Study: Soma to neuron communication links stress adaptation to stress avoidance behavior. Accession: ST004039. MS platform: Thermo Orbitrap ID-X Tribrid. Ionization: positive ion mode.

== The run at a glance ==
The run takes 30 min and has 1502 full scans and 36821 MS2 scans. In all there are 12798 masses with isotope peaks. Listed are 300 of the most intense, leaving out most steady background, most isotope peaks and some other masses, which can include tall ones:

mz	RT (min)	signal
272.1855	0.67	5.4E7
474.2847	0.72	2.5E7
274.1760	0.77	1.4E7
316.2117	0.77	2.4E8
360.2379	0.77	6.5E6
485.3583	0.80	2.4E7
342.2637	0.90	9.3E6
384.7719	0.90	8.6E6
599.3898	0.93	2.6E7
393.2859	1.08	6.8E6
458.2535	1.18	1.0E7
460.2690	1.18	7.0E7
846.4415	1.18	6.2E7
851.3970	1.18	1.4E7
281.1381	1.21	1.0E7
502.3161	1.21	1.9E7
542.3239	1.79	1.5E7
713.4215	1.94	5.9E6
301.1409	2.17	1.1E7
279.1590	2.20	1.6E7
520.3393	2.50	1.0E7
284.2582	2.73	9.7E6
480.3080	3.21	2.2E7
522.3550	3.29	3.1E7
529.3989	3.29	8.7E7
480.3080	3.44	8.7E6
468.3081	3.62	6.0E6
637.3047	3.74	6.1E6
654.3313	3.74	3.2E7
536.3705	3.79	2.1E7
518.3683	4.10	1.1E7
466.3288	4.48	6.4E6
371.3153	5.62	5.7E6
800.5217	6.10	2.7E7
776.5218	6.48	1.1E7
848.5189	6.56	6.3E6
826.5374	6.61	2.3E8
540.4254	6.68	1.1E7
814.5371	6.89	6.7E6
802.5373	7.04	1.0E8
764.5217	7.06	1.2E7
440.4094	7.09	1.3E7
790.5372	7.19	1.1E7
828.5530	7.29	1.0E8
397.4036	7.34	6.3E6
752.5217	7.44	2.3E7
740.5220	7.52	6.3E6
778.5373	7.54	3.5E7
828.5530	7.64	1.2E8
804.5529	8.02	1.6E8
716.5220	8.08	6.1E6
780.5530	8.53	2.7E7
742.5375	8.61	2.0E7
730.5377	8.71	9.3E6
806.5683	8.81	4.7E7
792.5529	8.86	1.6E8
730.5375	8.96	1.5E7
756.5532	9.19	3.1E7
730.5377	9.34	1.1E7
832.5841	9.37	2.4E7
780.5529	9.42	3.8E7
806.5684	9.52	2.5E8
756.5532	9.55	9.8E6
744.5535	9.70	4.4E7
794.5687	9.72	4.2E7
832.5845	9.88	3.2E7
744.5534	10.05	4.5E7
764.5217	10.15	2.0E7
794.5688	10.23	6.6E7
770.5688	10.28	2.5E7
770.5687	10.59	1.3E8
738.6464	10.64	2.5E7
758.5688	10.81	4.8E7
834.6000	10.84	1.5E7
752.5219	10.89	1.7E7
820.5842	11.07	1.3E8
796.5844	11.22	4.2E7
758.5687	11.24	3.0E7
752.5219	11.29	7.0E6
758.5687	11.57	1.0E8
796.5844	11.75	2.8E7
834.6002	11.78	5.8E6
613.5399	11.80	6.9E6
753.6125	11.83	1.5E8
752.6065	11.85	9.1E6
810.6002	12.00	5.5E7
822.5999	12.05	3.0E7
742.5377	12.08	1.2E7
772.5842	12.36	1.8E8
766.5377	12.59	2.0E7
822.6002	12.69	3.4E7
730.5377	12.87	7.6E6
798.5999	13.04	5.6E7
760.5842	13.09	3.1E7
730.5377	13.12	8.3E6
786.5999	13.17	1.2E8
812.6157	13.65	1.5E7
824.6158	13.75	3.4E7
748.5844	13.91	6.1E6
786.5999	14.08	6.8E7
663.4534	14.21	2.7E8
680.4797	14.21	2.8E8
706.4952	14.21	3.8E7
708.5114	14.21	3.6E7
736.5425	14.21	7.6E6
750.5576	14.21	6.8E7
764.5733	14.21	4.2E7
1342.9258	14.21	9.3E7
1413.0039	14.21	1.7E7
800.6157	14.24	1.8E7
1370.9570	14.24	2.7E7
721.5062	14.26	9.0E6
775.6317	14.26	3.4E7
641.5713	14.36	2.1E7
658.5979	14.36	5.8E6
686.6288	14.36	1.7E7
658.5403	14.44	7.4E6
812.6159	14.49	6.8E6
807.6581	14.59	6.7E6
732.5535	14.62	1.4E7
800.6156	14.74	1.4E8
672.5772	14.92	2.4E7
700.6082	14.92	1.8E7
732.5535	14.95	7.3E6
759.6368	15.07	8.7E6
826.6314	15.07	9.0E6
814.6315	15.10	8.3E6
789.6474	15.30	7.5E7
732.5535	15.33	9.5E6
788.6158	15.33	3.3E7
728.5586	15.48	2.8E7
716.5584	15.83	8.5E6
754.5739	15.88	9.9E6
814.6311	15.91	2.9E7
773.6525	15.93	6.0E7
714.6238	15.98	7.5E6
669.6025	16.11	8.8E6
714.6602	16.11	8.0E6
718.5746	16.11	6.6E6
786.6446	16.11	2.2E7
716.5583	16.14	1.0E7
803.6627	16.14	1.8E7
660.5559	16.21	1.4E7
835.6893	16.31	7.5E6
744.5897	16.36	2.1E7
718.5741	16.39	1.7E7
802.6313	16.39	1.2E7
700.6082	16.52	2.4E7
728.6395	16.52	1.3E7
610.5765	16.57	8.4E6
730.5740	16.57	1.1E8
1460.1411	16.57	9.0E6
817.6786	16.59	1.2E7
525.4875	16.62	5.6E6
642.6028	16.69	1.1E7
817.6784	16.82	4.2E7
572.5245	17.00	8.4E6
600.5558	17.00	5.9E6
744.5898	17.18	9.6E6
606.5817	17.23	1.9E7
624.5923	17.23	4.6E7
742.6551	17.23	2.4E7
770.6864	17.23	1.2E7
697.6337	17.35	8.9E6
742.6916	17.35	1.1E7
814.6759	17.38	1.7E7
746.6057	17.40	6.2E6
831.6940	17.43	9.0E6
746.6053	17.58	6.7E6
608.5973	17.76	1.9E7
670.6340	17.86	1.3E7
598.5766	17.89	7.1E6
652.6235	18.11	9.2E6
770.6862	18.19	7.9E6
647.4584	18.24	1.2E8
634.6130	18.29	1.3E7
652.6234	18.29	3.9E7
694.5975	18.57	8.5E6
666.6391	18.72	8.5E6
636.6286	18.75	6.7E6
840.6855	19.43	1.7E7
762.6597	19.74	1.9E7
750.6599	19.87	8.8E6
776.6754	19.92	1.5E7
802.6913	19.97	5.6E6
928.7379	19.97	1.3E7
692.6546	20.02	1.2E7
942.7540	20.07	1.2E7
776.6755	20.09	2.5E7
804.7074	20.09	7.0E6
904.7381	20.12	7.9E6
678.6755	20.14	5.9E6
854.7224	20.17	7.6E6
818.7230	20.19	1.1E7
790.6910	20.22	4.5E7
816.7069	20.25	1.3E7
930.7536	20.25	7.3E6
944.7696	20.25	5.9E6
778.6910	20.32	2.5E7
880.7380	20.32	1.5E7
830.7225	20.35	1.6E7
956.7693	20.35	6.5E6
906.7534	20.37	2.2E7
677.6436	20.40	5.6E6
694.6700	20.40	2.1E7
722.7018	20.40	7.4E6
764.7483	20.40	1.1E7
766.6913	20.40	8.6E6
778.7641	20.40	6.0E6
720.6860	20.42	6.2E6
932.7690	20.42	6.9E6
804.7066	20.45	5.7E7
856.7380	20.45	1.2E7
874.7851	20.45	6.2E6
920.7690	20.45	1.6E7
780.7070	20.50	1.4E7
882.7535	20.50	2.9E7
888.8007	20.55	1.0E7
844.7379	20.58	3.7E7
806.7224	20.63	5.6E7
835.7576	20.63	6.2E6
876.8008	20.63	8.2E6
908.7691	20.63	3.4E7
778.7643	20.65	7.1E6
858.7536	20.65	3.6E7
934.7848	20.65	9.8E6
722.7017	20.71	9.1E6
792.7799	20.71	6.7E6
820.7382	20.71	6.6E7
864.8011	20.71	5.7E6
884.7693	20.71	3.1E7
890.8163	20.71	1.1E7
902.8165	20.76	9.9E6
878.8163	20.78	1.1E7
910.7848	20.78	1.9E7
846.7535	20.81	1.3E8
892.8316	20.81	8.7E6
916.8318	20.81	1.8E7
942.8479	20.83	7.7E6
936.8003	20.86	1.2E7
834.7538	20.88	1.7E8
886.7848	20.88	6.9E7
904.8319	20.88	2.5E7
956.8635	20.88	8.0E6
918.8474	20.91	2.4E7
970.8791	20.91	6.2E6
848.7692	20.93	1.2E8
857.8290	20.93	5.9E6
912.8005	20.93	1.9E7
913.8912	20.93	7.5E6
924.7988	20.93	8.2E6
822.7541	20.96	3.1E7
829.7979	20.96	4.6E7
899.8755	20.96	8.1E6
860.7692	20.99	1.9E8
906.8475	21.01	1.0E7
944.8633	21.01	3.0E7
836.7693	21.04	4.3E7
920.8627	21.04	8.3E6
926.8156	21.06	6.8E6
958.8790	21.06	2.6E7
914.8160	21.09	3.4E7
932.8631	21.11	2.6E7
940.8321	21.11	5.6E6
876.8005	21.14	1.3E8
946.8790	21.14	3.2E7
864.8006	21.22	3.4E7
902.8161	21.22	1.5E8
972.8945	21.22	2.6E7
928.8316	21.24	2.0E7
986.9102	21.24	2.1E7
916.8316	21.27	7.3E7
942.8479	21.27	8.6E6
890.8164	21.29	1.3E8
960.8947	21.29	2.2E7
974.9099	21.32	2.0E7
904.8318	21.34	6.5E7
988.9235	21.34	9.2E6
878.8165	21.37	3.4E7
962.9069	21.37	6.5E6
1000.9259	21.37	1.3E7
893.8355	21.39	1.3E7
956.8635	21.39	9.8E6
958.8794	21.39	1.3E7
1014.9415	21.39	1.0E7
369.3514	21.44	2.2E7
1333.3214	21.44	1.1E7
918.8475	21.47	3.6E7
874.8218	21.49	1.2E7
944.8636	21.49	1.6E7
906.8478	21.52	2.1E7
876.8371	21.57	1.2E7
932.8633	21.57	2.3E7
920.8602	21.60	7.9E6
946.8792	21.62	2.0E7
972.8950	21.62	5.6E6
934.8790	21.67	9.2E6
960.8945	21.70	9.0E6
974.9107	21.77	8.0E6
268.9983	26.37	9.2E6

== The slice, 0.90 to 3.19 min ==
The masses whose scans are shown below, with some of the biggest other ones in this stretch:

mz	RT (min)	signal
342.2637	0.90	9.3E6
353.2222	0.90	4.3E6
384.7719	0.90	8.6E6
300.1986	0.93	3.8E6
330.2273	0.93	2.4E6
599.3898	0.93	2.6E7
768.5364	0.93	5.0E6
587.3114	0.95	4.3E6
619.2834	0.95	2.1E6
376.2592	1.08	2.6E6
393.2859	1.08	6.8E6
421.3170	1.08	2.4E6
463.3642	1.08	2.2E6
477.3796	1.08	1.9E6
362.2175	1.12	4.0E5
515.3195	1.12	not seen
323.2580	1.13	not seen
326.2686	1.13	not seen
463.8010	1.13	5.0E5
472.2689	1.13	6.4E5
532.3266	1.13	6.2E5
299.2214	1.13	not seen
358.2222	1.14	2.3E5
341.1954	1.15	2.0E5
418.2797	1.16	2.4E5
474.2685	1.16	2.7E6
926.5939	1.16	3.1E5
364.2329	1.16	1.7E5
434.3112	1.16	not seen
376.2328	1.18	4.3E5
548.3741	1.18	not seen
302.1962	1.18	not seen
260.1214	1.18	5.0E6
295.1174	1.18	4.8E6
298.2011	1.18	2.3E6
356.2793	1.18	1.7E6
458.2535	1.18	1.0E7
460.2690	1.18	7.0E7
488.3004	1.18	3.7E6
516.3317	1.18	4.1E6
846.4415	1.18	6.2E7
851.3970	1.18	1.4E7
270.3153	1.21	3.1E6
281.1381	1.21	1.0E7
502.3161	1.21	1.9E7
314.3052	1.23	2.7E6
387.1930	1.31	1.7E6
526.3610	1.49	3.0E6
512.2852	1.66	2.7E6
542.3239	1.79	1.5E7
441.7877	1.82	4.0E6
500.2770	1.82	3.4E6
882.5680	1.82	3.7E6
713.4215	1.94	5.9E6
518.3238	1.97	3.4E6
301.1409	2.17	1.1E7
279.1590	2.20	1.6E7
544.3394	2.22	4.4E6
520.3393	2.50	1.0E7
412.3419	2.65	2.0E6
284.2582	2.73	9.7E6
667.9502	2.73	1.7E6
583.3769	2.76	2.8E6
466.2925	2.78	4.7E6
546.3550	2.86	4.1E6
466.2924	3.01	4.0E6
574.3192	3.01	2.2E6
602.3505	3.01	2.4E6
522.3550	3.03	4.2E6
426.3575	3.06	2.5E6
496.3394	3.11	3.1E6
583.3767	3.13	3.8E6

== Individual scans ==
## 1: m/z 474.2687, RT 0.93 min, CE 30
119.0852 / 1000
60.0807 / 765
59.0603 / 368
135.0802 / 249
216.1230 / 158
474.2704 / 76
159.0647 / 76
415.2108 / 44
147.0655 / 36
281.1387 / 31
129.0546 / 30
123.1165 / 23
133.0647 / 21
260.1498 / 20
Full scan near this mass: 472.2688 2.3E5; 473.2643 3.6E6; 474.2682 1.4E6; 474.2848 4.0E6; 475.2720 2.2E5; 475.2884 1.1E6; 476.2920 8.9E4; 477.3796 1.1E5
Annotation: Small ions: 159.0647 C7H11O4+, 135.0802 C9H11O+, 119.0852 C9H11+, 60.0807 C3H10N+, 59.0603 C2H7N2+. Formula candidates: C22H37N5NaO5+, score 0.12. The spectrum may be mixed.

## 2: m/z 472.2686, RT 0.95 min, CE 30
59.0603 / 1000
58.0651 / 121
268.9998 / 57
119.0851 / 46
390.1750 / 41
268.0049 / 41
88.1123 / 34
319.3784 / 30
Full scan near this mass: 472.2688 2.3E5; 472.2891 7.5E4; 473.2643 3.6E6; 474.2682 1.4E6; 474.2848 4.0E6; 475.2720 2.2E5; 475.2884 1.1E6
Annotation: Small ions: 59.0603 C2H7N2+, 58.0651 C3H8N+.

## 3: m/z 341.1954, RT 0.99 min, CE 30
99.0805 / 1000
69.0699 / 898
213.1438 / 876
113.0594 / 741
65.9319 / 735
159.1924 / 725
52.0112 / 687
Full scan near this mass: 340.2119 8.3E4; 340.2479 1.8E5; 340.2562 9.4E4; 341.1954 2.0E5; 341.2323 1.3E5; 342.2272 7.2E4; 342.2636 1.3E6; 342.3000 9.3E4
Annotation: Best ion formula, uncertain: C18H29O6+. This scan alone may not settle the call.

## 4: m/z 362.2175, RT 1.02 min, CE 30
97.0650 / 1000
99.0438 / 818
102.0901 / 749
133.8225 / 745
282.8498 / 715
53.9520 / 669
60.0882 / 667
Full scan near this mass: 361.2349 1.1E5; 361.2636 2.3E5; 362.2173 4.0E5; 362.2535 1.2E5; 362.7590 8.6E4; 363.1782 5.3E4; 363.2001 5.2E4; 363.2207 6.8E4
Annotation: Composition C17H32NO7+; not identified further. This scan alone may not settle the call.

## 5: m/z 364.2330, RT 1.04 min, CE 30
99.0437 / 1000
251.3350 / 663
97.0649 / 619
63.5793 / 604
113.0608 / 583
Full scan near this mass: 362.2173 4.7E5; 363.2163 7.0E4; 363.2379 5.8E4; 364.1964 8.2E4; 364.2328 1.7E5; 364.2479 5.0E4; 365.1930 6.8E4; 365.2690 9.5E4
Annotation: Assigned product ions: 99.0437 C5H7O2+, 97.0649 C6H9O+. Best ion formula, uncertain: C17H34NO7+.

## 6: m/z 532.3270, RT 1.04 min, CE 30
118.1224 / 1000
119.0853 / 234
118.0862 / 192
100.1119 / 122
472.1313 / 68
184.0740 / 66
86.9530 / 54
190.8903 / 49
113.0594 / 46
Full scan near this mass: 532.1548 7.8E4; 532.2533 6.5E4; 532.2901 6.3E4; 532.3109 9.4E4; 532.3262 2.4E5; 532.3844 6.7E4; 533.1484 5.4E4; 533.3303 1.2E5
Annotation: Best ion formula, uncertain: C30H46NO7+. Another ion of the same compound would help confirm this. (p = 0.70) The spectrum may be mixed.

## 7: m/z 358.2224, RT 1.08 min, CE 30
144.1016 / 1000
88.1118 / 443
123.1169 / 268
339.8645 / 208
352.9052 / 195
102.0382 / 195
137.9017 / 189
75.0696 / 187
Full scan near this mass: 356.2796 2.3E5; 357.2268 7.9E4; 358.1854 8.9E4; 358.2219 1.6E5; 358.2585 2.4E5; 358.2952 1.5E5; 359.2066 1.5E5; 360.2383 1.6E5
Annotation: Best ion formula, uncertain: C18H32NO6+. This scan alone may not settle the call. (p = 0.87) The spectrum may be mixed.

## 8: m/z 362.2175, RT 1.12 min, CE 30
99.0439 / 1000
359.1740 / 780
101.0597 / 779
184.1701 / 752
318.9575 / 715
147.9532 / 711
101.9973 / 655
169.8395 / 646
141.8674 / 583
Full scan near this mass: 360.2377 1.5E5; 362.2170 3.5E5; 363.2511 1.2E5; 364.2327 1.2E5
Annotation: Composition C17H32NO7+; not identified further. This scan alone may not settle the call. Some main peaks are unassigned, so the spectrum may be mixed.

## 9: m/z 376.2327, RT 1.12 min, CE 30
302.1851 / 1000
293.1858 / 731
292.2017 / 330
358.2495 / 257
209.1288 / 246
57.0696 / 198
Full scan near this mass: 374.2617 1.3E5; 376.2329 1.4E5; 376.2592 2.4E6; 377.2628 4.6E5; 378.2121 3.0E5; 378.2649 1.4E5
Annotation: Best ion formula, uncertain: C18H34NO7+. This scan alone may not settle the call. The spectrum may be mixed.

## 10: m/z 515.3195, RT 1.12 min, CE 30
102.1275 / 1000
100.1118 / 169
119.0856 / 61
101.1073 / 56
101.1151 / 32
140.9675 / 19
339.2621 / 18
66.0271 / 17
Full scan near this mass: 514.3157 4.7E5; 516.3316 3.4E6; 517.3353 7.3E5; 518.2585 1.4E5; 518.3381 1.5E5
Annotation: Best ion formula, uncertain: C30H44NO6+. What was isolated is the M+1 isotope of that ion. (p = 0.62)

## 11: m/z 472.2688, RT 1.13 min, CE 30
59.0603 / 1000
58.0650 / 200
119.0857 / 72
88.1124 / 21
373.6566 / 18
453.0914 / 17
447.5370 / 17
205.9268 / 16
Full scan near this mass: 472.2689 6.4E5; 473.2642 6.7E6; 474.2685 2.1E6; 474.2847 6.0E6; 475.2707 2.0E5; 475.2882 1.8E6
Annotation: Small ions: 119.0857 C9H11+, 59.0603 C2H7N2+, 58.0650 C3H8N+.

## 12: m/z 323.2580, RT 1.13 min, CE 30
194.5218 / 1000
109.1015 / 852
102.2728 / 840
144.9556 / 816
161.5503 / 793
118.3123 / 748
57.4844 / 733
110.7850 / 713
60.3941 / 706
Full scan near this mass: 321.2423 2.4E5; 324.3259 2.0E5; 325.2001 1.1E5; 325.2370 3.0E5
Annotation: Composition C20H35O3+; not identified further. This scan alone may not settle the call. Some main peaks are unassigned, so the spectrum may be mixed.

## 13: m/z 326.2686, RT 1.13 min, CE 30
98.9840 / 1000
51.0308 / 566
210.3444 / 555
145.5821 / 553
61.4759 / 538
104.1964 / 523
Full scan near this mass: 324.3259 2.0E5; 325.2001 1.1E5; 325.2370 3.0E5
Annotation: Composition C19H36NO3+; not identified further. Another ion of the same compound would help confirm this. Some main peaks are unassigned, so the spectrum may be mixed.

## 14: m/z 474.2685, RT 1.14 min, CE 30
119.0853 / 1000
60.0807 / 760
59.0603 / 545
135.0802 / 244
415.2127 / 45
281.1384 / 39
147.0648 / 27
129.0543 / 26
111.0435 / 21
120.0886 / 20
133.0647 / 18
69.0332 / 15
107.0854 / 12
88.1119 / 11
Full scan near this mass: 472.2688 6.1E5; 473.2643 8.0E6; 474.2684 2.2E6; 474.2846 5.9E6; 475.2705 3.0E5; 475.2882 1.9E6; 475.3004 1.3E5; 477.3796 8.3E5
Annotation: Small ions: 135.0802 C9H11O+, 119.0853 C9H11+, 60.0807 C3H10N+, 59.0603 C2H7N2+. Formula candidates: C22H37N5NaO5+, score 0.16. The spectrum may be mixed.

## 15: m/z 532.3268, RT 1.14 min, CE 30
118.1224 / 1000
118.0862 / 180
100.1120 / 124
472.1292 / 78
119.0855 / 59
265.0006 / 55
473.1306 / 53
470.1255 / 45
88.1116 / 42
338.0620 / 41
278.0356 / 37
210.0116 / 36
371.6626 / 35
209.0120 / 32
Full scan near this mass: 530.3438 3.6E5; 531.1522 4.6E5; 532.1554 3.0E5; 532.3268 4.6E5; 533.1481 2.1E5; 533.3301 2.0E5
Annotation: Best ion formula, uncertain: C30H46NO7+. Another ion of the same compound would help confirm this. (p = 0.65)

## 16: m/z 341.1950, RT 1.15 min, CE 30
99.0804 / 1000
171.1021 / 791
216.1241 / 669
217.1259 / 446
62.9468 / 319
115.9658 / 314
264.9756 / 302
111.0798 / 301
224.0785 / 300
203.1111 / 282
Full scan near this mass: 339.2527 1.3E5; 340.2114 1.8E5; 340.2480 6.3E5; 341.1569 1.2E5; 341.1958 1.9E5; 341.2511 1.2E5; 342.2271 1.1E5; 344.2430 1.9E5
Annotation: Best ion formula, uncertain: C18H29O6+. This scan alone may not settle the call. Some main peaks are unassigned, so the spectrum may be mixed. The spectrum may be mixed.

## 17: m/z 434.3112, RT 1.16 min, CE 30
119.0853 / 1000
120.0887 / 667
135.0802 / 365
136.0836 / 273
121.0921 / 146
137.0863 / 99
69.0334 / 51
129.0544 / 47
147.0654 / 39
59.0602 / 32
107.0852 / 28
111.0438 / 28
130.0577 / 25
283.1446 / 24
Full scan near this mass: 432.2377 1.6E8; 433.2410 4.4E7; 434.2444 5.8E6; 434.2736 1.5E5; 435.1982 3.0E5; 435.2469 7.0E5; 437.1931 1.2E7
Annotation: Small ions: 135.0802 C9H11O+, 119.0853 C9H11+, 69.0334 C4H5O+.

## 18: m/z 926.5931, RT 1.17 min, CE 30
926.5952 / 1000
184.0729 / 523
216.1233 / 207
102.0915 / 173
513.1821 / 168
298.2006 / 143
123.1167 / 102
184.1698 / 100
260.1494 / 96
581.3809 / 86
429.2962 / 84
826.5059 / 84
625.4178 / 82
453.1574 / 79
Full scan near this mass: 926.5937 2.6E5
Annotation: Small ions: 123.1167 C9H15+, 102.0915 C5H12NO+.

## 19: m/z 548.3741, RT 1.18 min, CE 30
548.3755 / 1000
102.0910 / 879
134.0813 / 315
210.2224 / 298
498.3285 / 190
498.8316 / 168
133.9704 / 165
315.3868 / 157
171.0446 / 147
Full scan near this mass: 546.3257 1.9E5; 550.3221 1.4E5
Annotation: Small ions: 134.0813 C5H12NO3+, 102.0910 C5H12NO+.

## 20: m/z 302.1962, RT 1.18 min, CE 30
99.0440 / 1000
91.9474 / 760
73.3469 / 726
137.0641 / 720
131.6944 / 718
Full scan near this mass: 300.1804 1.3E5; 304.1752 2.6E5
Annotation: Best ion formula, uncertain: C15H28NO5+. This scan alone may not settle the call. Some main peaks are unassigned, so the spectrum may be mixed.

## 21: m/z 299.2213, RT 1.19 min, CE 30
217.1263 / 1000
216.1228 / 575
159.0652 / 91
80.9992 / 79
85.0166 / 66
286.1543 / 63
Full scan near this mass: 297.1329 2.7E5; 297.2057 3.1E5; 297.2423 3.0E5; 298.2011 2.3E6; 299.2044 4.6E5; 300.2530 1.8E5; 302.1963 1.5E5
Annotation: Best ion formula, uncertain: C17H31O4+. Another ion of the same compound would help confirm this. Some main peaks are unassigned, so the spectrum may be mixed.

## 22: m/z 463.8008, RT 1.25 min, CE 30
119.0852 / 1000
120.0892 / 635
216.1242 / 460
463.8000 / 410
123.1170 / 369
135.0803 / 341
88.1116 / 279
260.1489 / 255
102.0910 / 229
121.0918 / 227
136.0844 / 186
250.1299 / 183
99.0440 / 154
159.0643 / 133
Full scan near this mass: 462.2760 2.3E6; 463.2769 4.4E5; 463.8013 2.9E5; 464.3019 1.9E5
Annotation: Small ions: 135.0803 C9H11O+, 123.1170 C9H15+, 119.0852 C9H11+, 102.0910 C5H12NO+, 88.1116 C5H14N+. The spectrum may be mixed.

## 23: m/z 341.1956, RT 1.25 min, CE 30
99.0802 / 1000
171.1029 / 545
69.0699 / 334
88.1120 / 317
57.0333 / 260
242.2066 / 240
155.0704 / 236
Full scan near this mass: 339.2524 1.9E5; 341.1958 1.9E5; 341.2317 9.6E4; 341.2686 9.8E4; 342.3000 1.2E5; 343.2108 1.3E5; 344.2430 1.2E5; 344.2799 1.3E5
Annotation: Best ion formula, uncertain: C18H29O6+. This scan alone may not settle the call. (p = 0.79) The spectrum may be mixed.

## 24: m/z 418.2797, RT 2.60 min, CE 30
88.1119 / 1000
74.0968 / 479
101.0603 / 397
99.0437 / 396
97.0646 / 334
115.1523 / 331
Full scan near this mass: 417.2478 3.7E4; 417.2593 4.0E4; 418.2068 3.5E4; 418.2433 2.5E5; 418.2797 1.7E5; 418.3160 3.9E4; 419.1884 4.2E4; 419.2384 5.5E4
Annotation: Composition C21H40NO7+; not identified further. This scan alone may not settle the call. (p = 0.90) The spectrum may be mixed.

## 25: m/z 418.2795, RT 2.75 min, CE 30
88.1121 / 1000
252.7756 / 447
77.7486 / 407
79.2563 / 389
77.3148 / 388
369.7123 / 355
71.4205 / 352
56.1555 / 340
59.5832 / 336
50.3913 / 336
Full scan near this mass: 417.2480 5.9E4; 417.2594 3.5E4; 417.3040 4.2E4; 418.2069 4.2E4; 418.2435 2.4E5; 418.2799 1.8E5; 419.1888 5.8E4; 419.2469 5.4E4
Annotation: Best ion formula, uncertain: C21H40NO7+. This scan alone may not settle the call. Some main peaks are unassigned, so the spectrum may be mixed. The spectrum may be mixed.

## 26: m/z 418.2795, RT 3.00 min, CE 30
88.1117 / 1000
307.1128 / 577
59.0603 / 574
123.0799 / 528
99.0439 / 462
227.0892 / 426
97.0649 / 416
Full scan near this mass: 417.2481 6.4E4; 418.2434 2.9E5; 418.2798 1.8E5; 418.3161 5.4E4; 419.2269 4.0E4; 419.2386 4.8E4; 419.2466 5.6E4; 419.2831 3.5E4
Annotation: Best ion formula, uncertain: C21H40NO7+. This scan alone may not settle the call. (p = 0.70) The spectrum may be mixed.

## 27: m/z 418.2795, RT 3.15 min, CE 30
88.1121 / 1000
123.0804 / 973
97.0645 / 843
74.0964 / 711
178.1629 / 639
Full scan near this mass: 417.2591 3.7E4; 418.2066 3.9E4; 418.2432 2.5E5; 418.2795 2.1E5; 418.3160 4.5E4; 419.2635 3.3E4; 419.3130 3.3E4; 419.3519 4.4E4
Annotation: Best ion formula, uncertain: C21H40NO7+. This scan alone may not settle the call. (p = 0.70) The spectrum may be mixed.

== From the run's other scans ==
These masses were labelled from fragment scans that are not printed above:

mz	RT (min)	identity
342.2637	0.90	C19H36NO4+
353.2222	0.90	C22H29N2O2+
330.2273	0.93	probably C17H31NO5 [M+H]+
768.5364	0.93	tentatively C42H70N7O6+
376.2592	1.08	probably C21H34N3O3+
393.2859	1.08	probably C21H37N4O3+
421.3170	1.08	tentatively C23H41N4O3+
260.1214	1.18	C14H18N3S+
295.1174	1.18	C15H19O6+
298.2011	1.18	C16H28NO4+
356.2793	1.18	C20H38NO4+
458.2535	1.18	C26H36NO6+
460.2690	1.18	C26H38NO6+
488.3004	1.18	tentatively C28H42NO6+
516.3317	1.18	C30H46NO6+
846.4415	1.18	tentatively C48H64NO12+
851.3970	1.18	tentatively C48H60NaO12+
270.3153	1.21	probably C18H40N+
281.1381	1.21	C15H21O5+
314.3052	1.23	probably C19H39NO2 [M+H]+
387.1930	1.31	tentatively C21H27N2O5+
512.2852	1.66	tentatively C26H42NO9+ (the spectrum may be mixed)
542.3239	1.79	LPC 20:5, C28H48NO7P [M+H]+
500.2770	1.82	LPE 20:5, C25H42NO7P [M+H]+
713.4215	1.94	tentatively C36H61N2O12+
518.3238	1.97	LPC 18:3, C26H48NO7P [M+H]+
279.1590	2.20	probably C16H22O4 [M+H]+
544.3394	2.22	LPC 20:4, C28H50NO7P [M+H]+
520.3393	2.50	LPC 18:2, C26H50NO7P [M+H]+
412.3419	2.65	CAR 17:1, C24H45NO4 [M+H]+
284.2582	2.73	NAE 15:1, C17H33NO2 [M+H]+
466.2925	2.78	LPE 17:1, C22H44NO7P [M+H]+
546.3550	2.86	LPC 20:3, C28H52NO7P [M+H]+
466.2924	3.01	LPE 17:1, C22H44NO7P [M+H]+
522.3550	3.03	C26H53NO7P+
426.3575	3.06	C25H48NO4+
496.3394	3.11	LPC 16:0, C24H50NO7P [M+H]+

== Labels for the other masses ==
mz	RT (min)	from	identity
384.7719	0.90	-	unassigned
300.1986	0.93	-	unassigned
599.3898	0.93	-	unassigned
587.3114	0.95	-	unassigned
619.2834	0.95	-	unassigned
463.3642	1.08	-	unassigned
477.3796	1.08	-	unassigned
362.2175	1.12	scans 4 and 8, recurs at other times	probably C17H32NO7+ (perhaps background, or a peak's tail)
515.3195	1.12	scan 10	perhaps an isotope peak of C30H44NO6+ (not in the survey scan, so doubtful)
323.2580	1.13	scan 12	probably C20H35O3+ (the spectrum may be mixed) (not in the survey scan, so doubtful)
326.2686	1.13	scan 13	probably C19H36NO3+ (the spectrum may be mixed) (not in the survey scan, so doubtful)
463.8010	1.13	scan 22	unassigned
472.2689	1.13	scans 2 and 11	unassigned
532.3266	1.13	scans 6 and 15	tentatively C30H46NO7+ (the spectrum may be mixed)
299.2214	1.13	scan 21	tentatively C17H31O4+ (the spectrum may be mixed) (not in the survey scan, so doubtful)
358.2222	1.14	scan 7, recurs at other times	tentatively C18H32NO6+ (the spectrum may be mixed) (perhaps background, or a peak's tail)
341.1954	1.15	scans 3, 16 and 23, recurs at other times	tentatively C18H29O6+ (perhaps background, or a peak's tail)
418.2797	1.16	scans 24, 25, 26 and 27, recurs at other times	probably C21H40NO7+ (the spectrum may be mixed) (perhaps background, or a peak's tail)
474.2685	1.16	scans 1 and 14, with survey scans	probably an isotope peak of 473.2643
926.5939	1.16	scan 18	unassigned
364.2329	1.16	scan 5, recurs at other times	tentatively C17H34NO7+ (perhaps background, or a peak's tail)
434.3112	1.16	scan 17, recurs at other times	unassigned (perhaps background, or a peak's tail)
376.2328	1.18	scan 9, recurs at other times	tentatively C18H34NO7+ (the spectrum may be mixed) (perhaps background, or a peak's tail)
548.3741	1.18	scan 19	unassigned
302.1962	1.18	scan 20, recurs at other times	tentatively C15H28NO5+ (the spectrum may be mixed) (not in the survey scan, so doubtful) (perhaps background, or a peak's tail)
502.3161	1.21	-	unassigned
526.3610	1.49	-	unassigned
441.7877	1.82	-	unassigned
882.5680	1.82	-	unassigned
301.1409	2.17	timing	probably [M+Na]+ of the molecule that gives 279.1590 (C16H22O4)
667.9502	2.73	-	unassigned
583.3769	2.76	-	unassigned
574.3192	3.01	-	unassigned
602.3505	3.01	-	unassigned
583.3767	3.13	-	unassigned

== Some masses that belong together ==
- At 2.20 min, 2 masses probably come from one molecule, C16H22O4: 279.1590 [M+H]+ and 301.1409 [M+Na]+.